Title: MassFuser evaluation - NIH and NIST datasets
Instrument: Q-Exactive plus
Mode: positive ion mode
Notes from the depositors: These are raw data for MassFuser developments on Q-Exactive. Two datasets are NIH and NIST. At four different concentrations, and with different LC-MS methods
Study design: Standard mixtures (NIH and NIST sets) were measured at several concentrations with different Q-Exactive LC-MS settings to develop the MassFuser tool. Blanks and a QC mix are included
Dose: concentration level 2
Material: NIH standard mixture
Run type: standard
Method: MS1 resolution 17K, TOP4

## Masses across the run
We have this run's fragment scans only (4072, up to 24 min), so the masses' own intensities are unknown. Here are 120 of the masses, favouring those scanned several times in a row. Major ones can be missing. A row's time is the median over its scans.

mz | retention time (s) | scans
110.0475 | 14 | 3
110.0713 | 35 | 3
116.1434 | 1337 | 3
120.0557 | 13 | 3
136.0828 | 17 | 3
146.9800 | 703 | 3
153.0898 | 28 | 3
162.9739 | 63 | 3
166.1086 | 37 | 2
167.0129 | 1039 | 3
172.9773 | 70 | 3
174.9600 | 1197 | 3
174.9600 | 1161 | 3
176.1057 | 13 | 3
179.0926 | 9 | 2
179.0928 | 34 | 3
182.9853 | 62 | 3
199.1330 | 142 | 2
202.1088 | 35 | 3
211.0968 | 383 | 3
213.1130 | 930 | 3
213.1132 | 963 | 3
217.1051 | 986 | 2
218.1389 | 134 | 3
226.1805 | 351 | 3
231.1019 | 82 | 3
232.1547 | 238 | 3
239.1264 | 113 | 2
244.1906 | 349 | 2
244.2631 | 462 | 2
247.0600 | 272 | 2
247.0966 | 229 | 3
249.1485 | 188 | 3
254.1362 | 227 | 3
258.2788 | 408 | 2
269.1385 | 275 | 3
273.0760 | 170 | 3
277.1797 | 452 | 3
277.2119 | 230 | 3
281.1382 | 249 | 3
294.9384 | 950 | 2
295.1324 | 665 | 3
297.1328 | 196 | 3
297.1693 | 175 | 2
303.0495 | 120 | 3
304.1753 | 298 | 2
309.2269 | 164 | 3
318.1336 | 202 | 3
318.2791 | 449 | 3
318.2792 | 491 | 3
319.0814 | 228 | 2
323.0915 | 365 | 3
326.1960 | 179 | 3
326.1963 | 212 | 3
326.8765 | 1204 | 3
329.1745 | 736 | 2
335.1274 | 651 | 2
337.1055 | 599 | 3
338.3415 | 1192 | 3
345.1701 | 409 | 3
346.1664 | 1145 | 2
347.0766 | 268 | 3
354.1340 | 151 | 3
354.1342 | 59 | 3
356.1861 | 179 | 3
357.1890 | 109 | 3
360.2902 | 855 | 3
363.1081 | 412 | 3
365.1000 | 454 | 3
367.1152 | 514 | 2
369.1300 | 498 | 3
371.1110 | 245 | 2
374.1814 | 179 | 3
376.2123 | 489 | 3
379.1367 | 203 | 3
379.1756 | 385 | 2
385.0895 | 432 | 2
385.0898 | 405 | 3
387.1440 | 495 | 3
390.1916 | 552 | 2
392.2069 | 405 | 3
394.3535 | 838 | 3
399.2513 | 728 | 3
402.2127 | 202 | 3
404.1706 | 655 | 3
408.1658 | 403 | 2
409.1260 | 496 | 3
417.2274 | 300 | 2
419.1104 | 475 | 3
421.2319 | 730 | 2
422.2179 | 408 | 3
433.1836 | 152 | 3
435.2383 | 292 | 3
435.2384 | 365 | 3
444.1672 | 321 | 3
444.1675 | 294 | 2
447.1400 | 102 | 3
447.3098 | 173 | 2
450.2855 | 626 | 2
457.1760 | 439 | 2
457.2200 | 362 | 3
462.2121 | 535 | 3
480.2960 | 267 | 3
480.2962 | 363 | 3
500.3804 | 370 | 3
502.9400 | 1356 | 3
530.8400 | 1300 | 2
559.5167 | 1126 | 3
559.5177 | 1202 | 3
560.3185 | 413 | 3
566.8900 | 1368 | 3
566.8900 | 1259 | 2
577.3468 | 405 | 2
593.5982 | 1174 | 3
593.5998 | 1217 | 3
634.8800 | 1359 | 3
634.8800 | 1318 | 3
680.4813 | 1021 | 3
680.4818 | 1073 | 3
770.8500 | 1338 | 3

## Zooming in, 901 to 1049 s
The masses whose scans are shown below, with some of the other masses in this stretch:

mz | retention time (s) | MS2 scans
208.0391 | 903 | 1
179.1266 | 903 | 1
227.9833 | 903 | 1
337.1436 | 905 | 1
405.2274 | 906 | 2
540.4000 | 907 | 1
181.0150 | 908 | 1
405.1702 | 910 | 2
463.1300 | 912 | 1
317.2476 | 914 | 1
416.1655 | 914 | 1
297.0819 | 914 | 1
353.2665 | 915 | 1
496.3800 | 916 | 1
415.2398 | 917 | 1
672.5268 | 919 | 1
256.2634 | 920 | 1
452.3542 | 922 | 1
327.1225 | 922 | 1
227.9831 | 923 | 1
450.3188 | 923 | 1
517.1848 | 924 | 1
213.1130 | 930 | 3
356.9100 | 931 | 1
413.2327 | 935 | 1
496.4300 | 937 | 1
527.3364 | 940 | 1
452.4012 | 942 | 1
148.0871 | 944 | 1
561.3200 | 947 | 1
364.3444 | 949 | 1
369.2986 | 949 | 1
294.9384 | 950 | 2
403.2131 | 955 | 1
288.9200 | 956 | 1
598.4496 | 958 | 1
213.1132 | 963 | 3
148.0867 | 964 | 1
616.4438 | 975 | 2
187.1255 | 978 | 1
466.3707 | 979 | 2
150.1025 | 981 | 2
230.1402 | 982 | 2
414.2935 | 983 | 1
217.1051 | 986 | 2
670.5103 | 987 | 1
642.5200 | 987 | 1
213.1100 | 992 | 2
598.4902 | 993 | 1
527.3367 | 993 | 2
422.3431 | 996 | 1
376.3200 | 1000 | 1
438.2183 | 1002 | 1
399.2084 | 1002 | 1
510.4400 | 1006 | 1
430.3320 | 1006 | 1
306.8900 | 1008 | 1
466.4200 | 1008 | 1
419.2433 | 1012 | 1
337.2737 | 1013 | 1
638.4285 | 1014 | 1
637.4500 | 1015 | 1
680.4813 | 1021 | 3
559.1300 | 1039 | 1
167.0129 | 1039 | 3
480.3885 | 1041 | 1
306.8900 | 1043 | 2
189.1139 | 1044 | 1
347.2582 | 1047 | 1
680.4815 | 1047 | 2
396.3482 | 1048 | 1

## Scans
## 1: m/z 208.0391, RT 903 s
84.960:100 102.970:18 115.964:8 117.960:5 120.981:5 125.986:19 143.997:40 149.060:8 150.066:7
Likely calcium adduct ion: CaC7H10N3O2+. Estimated probability 0.80.

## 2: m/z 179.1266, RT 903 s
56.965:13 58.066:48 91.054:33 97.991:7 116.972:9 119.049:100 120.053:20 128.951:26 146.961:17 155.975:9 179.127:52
[M]+ of C11H16NO, probably trimethyl(phenacyl)azanium, C[N+](C)(C)CC(=O)c1ccccc1. What was isolated is the M+1 isotope of that ion. Estimated probability 0.71.

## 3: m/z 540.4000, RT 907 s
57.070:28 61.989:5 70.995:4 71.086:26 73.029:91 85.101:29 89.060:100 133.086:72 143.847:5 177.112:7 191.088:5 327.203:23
Low-mass fragments fit 133.086 C6H13O3+, 89.060 C4H9O2+, 85.101 C6H13+, 73.029 C3H5O2+, 71.086 C5H11+, 57.070 C4H9+. Commonly read as 133.086 (polyethylene glycol unit), 89.060 (polyethylene glycol unit), though other structures fit. Formula candidates: C29H54N3O6+ 0.24.

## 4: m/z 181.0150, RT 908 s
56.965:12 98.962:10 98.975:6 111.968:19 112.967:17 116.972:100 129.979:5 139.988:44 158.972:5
Likely inorganic or metal-containing ion. Estimated probability 0.80.

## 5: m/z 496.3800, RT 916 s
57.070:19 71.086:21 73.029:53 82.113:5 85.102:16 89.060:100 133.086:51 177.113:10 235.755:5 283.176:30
Low-mass fragments fit 89.060 C4H9O2+, 85.102 C6H13+, 73.029 C3H5O2+, 71.086 C5H11+, 57.070 C4H9+. Commonly read as 89.060 (polyethylene glycol unit), though other structures fit.

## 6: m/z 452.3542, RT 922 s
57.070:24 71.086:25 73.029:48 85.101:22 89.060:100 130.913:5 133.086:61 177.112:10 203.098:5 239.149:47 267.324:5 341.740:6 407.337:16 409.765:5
Low-mass fragments fit 89.060 C4H9O2+, 85.101 C6H13+, 73.029 C3H5O2+, 71.086 C5H11+, 57.070 C4H9+. Commonly read as 89.060 (polyethylene glycol unit), though other structures fit.

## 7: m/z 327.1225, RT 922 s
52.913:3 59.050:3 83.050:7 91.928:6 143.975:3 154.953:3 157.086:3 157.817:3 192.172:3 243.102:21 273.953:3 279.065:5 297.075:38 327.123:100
Tentative composition C19H19O5+. Estimated probability 0.62.
Annotated peaks: 59.050 C3H7O+ | 83.050 C5H7O+ | 157.086 C8H13O3+ (loss of C11H6O2) | 243.102 C15H15O3+ (loss of C4H4O2) | 279.065 C17H11O4+ | 297.075 C17H13O5+ (loss of C2H6) | 327.123 C19H19O5+ precursor

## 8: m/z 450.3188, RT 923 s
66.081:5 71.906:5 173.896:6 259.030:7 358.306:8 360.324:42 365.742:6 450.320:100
Tentative composition C24H45NNaO5+. A better scan would help confirm this. Estimated probability 0.70.
Annotated peaks: 360.324 C22H43NNaO+ (loss of C2H2O4) | 450.320 C24H45NNaO5+ precursor

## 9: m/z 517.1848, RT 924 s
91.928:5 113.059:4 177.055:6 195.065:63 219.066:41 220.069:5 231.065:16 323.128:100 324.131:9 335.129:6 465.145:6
Likely Rottlerin, CC(=O)c1c(O)c(C)c(O)c(Cc2c(O)c3c(c(C(=O)C=Cc4ccccc4)c2O)OC(C)(C)C=C3)c1O or a close isomer (C30H28O8, [M+H]+). Estimated probability 0.88.
Candidates for C30H28O8 [M+H]+, with the chance of each: Rottlerin, CC(=O)c1c(O)c(C)c(O)c(Cc2c(O)c3c(c(C(=O)C=Cc4ccccc4)c2O)OC(C)(C)C=C3)c1O 0.48 | CC(=O)c1c(O)c(C)c(O)c(Cc2c(O)c3c(c4c2OC(c2ccccc2)CC4=O)OC(C)(C)C=C3)c1O 0.06 | CC(=O)c1c(O)c(C)c(O)c(Cc2c3c(c(O)c4c2OC(c2ccccc2)CC4=O)C=CC(C)(C)O3)c1O 0.04 | something else 0.42
Annotated peaks: 113.059 C6H9O2+ | 177.055 C10H9O3+ | 195.065 C10H11O4+ | 219.066 C12H11O4+ | 231.065 C13H11O4+ | 323.128 C20H19O4+ (loss of C10H10O4) | 335.129 C21H19O4+ (loss of C9H10O4)

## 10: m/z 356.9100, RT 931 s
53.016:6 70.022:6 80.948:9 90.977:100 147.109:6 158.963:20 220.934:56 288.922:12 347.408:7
Likely inorganic or metal-containing ion. A better scan would help confirm this. Estimated probability 0.78.

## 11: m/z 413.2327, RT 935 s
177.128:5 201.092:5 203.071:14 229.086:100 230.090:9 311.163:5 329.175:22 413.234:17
Formula candidates: C25H33O5+ 0.85. Assuming C25H33O5+: fragments: 329.175 C20H25O4+, 311.163 C20H23O3+, 229.086 C14H13O3+, 203.071 C12H11O3+, 201.092 C13H13O2+, 177.128 C12H17O+.

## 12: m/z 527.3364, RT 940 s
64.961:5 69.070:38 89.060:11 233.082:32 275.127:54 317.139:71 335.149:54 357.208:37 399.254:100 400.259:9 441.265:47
Tentatively C=C(C)C(CC=C(C)C)CC1(CC=C(C)C)C(=O)C2=C(OC(C)C(C)C2=O)C(C(CCC)CC(=O)O)=C1O or a related isomer (C32H46O6, [M+H]+). Estimated probability 0.51.
Candidates for C32H46O6 [M+H]+, with the chance of each: C=C(C)C(CC=C(C)C)CC1(CC=C(C)C)C(=O)C2=C(OC(C)C(C)C2=O)C(C(CCC)CC(=O)O)=C1O 0.37 | C=C(C)C1CC(CC2(CC=C(C)C)C(=O)C3=C(OC(C)C(C)C3=O)C(C(CCC)CC(=O)O)=C2O)C1(C)C 0.14 | C=C(C)CCC(CC1(CC=C(C)C)C(=O)C(C(CCC)CC(=O)O)=C(O)C2=C1OC(C)C(C)C2=O)C(=C)C 0.06 | C=C(C)C1CC(CC2(CC=C(C)C)C(=O)C(C(CCC)CC(=O)O)=C(O)C3=C2OC(C)C(C)C3=O)C1(C)C 0.04 | something else 0.39
Annotated peaks: 69.070 C5H9+ | 233.082 C13H13O4+ | 275.127 C16H19O4+ | 317.139 C18H21O5+ | 335.149 C18H23O6+ (loss of C14H24) | 357.208 C22H29O4+ (loss of C10H18O2) | 399.254 C25H35O4+ (loss of C7H12O2) | 441.265 C27H37O5+ (loss of C5H10O)

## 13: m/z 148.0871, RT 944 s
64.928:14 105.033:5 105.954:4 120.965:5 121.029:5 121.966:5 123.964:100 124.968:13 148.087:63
Tentative composition C8H10N3+. This spectrum alone may not be enough to confirm it. Much of the strong signal is not assigned to this ion.

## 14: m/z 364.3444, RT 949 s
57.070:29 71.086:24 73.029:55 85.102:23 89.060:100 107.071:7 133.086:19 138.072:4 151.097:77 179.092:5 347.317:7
Likely 2-[2-(2-tetradecoxyethoxy)ethoxy]ethanol, CCCCCCCCCCCCCCOCCOCCOCCO or a close isomer (C20H42O4, [M+NH4]+). Estimated probability 0.71. Class: Organooxygen compounds.
Annotated peaks: 57.070 C4H9+ | 71.086 C5H11+ | 73.029 C3H5O2+ | 85.102 C6H13+ | 107.071 C4H11O3+ | 151.097 C6H15O4+ | 347.317 C20H43O4+ (loss of NH3)

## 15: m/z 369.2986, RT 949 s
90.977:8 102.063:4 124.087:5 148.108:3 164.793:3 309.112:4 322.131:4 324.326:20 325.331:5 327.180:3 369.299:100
Appears at about the same time as scan 14, and together they fit one molecule, C20H42O4, as [M+NH4]+ there and [M+Na]+ here. That would make the ion C20H42NaO4+.

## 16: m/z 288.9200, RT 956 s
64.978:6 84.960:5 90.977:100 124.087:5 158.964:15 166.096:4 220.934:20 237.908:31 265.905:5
Likely inorganic or metal-containing ion. Estimated probability 0.80.

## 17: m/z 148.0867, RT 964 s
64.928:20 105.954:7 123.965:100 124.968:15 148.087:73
Tentative composition C8H10N3+. This spectrum alone may not be enough to confirm it. Much of the strong signal is not assigned to this ion.

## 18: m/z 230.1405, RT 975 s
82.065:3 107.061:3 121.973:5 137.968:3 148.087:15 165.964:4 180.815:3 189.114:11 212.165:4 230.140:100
Tentative composition C12H16N5+. Estimated probability 0.50.
Annotated peaks: 82.065 C5H8N+ (loss of C7H8N4) | 107.061 C6H7N2+ (loss of C6H9N3) | 148.087 C8H10N3+ (loss of C4H6N2) | 189.114 C10H13N4+ (loss of C2H3N) | 230.140 C12H16N5+ precursor

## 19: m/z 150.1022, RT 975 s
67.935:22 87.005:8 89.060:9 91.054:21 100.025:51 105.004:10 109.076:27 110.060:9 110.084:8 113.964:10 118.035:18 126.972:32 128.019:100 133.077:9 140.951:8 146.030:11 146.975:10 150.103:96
Tentative composition C8H12N3+.

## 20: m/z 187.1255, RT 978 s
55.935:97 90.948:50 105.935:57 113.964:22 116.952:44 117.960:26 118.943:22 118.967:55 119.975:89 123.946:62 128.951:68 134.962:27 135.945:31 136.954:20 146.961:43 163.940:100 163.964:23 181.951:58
Likely inorganic or metal-containing ion. Estimated probability 0.80.

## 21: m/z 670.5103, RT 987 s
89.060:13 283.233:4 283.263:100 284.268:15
Tentatively CCCCCCCCCCCCCCCC(=O)OCCOCCOCCOCCOCCOCCOCCOCCOCCO or a related isomer (C34H68O11, [M+NH4]+). Estimated probability 0.70. Class: Fatty Acyls.
Annotated peaks: 89.060 C4H9O2+ | 283.263 C18H35O2+

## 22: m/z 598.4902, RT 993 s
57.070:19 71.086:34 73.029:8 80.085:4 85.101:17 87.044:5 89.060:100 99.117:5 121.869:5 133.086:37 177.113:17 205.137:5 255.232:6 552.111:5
Tentatively CCCCCCCCCCCCCCCOCCOCCOCCOCCOCCOCCOCCOCCO or a related isomer (C31H64O9, [M+NH4]+). Estimated probability 0.63. Class: Organooxygen compounds.
Annotated peaks: 57.070 C4H9+ | 71.086 C5H11+ | 73.029 C3H5O2+ | 85.101 C6H13+ | 87.044 C4H7O2+ | 99.117 C7H15+ | 255.232 C16H31O2+

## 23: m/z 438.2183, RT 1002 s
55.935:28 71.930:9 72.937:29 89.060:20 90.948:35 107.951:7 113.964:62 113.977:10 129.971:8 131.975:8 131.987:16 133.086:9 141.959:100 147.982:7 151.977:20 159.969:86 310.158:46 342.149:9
Low-mass fragments fit 133.086 C6H13O3+, 89.060 C4H9O2+. Commonly read as 89.060 (polyethylene glycol unit), though other structures fit.

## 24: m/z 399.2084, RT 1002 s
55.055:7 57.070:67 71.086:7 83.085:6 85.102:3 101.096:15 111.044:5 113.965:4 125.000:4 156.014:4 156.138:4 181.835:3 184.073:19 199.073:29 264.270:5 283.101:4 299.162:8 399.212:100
Low-mass fragments fit 111.044 C6H7O2+, 85.102 C6H13+, 83.085 C6H11+, 71.086 C5H11+, 57.070 C4H9+, 55.055 C4H7+.

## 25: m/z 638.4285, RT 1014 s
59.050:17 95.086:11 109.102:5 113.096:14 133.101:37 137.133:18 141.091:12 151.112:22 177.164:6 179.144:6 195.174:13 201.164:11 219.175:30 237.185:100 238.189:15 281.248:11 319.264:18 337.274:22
Low-mass fragments fit 151.112 C10H15O+, 141.091 C8H13O2+, 137.133 C10H17+, 133.101 C10H13+, 109.102 C8H13+, 95.086 C7H11+, 59.050 C3H7O+. Formula candidates: C35H60NO9+ 0.37.

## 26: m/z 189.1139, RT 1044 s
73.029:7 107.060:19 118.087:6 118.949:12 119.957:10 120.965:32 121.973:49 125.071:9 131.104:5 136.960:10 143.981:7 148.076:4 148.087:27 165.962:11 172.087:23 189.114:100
The ion is C10H13N4+. Possibly formed in the source.

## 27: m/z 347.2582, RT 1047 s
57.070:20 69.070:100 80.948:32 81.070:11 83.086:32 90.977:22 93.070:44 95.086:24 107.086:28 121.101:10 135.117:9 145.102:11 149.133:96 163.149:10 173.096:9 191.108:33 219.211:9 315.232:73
Tentatively Volemolide, COC12CCC3(C)C(CCC3C(C)C=CC(C)C(C)C)C1=CC(=O)O2 or a related isomer (C22H34O3, [M+H]+). Estimated probability 0.50.
Candidates for C22H34O3 [M+H]+, with the chance of each: Volemolide, COC12CCC3(C)C(CCC3C(C)C=CC(C)C(C)C)C1=CC(=O)O2 0.43 | COC(=O)C1=CC(=O)CCC2(C)C1CCC2C(C)C=CC(C)C(C)C 0.06 | Demethylincisterol A5, CC(=CC(C)C1CCC2C3=CC(=O)OC3(O)CCC21C)C(C)C(C)C 0.04 | something else 0.47
Annotated peaks: 57.070 C4H9+ | 69.070 C5H9+ | 81.070 C6H9+ | 83.086 C6H11+ | 93.070 C7H9+ | 95.086 C7H11+ | 107.086 C8H11+ | 121.101 C9H13+ | 135.117 C10H15+ | 145.102 C11H13+ | 149.133 C11H17+ (loss of C11H18O3) | 163.149 C12H19+ (loss of C10H16O3) | 173.096 C12H13O+ (loss of C10H22O2) | 191.108 C12H15O2+ (loss of C10H20O) | 219.211 C16H27+ (loss of C6H8O3) | 315.232 C21H31O2+ (loss of CH4O)

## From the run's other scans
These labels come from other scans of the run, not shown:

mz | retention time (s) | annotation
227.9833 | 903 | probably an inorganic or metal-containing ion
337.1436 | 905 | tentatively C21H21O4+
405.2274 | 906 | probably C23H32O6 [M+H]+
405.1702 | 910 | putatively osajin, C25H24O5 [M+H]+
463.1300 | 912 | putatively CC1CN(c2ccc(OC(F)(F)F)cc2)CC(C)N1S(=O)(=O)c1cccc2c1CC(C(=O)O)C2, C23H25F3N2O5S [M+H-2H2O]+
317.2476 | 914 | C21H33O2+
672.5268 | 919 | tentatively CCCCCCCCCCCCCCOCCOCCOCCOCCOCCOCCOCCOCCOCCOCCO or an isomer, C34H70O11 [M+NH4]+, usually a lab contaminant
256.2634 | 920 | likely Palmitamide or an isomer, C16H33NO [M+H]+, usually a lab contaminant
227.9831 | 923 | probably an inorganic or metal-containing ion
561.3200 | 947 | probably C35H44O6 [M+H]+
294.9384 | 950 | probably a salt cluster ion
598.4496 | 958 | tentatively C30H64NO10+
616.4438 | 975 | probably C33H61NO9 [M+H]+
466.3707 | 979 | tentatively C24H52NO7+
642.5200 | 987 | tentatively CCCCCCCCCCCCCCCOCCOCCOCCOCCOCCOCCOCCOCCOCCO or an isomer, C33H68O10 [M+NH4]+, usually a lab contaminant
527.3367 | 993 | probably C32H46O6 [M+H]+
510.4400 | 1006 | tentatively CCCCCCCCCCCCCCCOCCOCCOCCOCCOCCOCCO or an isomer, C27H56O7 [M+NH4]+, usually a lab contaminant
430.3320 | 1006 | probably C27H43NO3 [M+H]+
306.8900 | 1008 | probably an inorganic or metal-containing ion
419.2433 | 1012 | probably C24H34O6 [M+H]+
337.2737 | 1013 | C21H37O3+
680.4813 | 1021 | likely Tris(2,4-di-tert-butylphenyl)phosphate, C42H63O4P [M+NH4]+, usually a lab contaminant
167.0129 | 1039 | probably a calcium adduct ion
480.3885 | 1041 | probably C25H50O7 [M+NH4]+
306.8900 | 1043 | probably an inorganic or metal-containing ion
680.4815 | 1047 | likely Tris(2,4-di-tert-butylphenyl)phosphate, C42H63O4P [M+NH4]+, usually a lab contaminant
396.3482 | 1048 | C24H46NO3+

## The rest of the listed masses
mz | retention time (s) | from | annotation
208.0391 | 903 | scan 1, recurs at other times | probably a calcium adduct ion (perhaps background, or a peak's tail)
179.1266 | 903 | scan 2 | perhaps an isotope peak of C11H16NO+
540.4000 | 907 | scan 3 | unknown
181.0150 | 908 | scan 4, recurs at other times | probably an inorganic or metal-containing ion (perhaps background, or a peak's tail)
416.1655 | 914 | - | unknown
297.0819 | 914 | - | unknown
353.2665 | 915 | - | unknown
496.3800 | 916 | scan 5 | unknown
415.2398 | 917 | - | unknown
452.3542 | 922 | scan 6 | unknown
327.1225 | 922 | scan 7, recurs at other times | tentatively C19H19O5+ (perhaps background, or a peak's tail)
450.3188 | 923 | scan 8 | tentatively C24H45NNaO5+
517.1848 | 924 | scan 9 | likely Rottlerin or an isomer, C30H28O8 [M+H]+
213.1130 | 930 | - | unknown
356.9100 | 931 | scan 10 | probably an inorganic or metal-containing ion
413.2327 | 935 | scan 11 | unknown
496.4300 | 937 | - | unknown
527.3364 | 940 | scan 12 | tentatively C=C(C)C(CC=C(C)C)CC1(CC=C(C)C)C(=O)C2=C(OC(C)C(C)C2=O)C(C(CCC)CC(=O)O)=C1O or an isomer, C32H46O6 [M+H]+
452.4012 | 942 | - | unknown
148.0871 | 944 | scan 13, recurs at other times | tentatively C8H10N3+ (the spectrum may be mixed) (perhaps background, or a peak's tail)
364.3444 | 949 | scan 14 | likely 2-[2-(2-tetradecoxyethoxy)ethoxy]ethanol or an isomer, C20H42O4 [M+NH4]+, usually a lab contaminant
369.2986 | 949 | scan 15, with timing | probably [M+Na]+ of the molecule that gives 364.3444 (likely 2-[2-(2-tetradecoxyethoxy)ethoxy]ethanol or an isomer), usually a lab contaminant
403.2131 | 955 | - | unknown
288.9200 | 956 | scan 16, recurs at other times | probably an inorganic or metal-containing ion (perhaps background, or a peak's tail)
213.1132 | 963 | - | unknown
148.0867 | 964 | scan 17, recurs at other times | tentatively C8H10N3+ (the spectrum may be mixed) (perhaps background, or a peak's tail)
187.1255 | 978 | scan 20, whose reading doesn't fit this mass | unknown
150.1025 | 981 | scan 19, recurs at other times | tentatively C8H12N3+ (perhaps background, or a peak's tail)
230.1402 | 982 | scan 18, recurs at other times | tentatively C12H16N5+ (perhaps background, or a peak's tail)
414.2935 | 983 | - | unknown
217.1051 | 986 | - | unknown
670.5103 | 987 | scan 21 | tentatively CCCCCCCCCCCCCCCC(=O)OCCOCCOCCOCCOCCOCCOCCOCCOCCO or an isomer, C34H68O11 [M+NH4]+, usually a lab contaminant
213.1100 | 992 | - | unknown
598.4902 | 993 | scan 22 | tentatively CCCCCCCCCCCCCCCOCCOCCOCCOCCOCCOCCOCCOCCO or an isomer, C31H64O9 [M+NH4]+, usually a lab contaminant
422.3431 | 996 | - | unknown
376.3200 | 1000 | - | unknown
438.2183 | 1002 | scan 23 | unknown
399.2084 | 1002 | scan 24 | unknown
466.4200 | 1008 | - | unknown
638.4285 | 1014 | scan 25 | unknown
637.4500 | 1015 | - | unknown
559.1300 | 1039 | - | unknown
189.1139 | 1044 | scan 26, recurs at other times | probably C10H13N4+ (perhaps background, or a peak's tail)
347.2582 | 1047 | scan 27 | tentatively Volemolide or an isomer, C22H34O3 [M+H]+

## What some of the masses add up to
- At 949 s, 2 masses probably come from one molecule, likely 2-[2-(2-tetradecoxyethoxy)ethoxy]ethanol or an isomer (C20H42O4), usually a lab contaminant: 364.3444 [M+NH4]+ and 369.2986 [M+Na]+.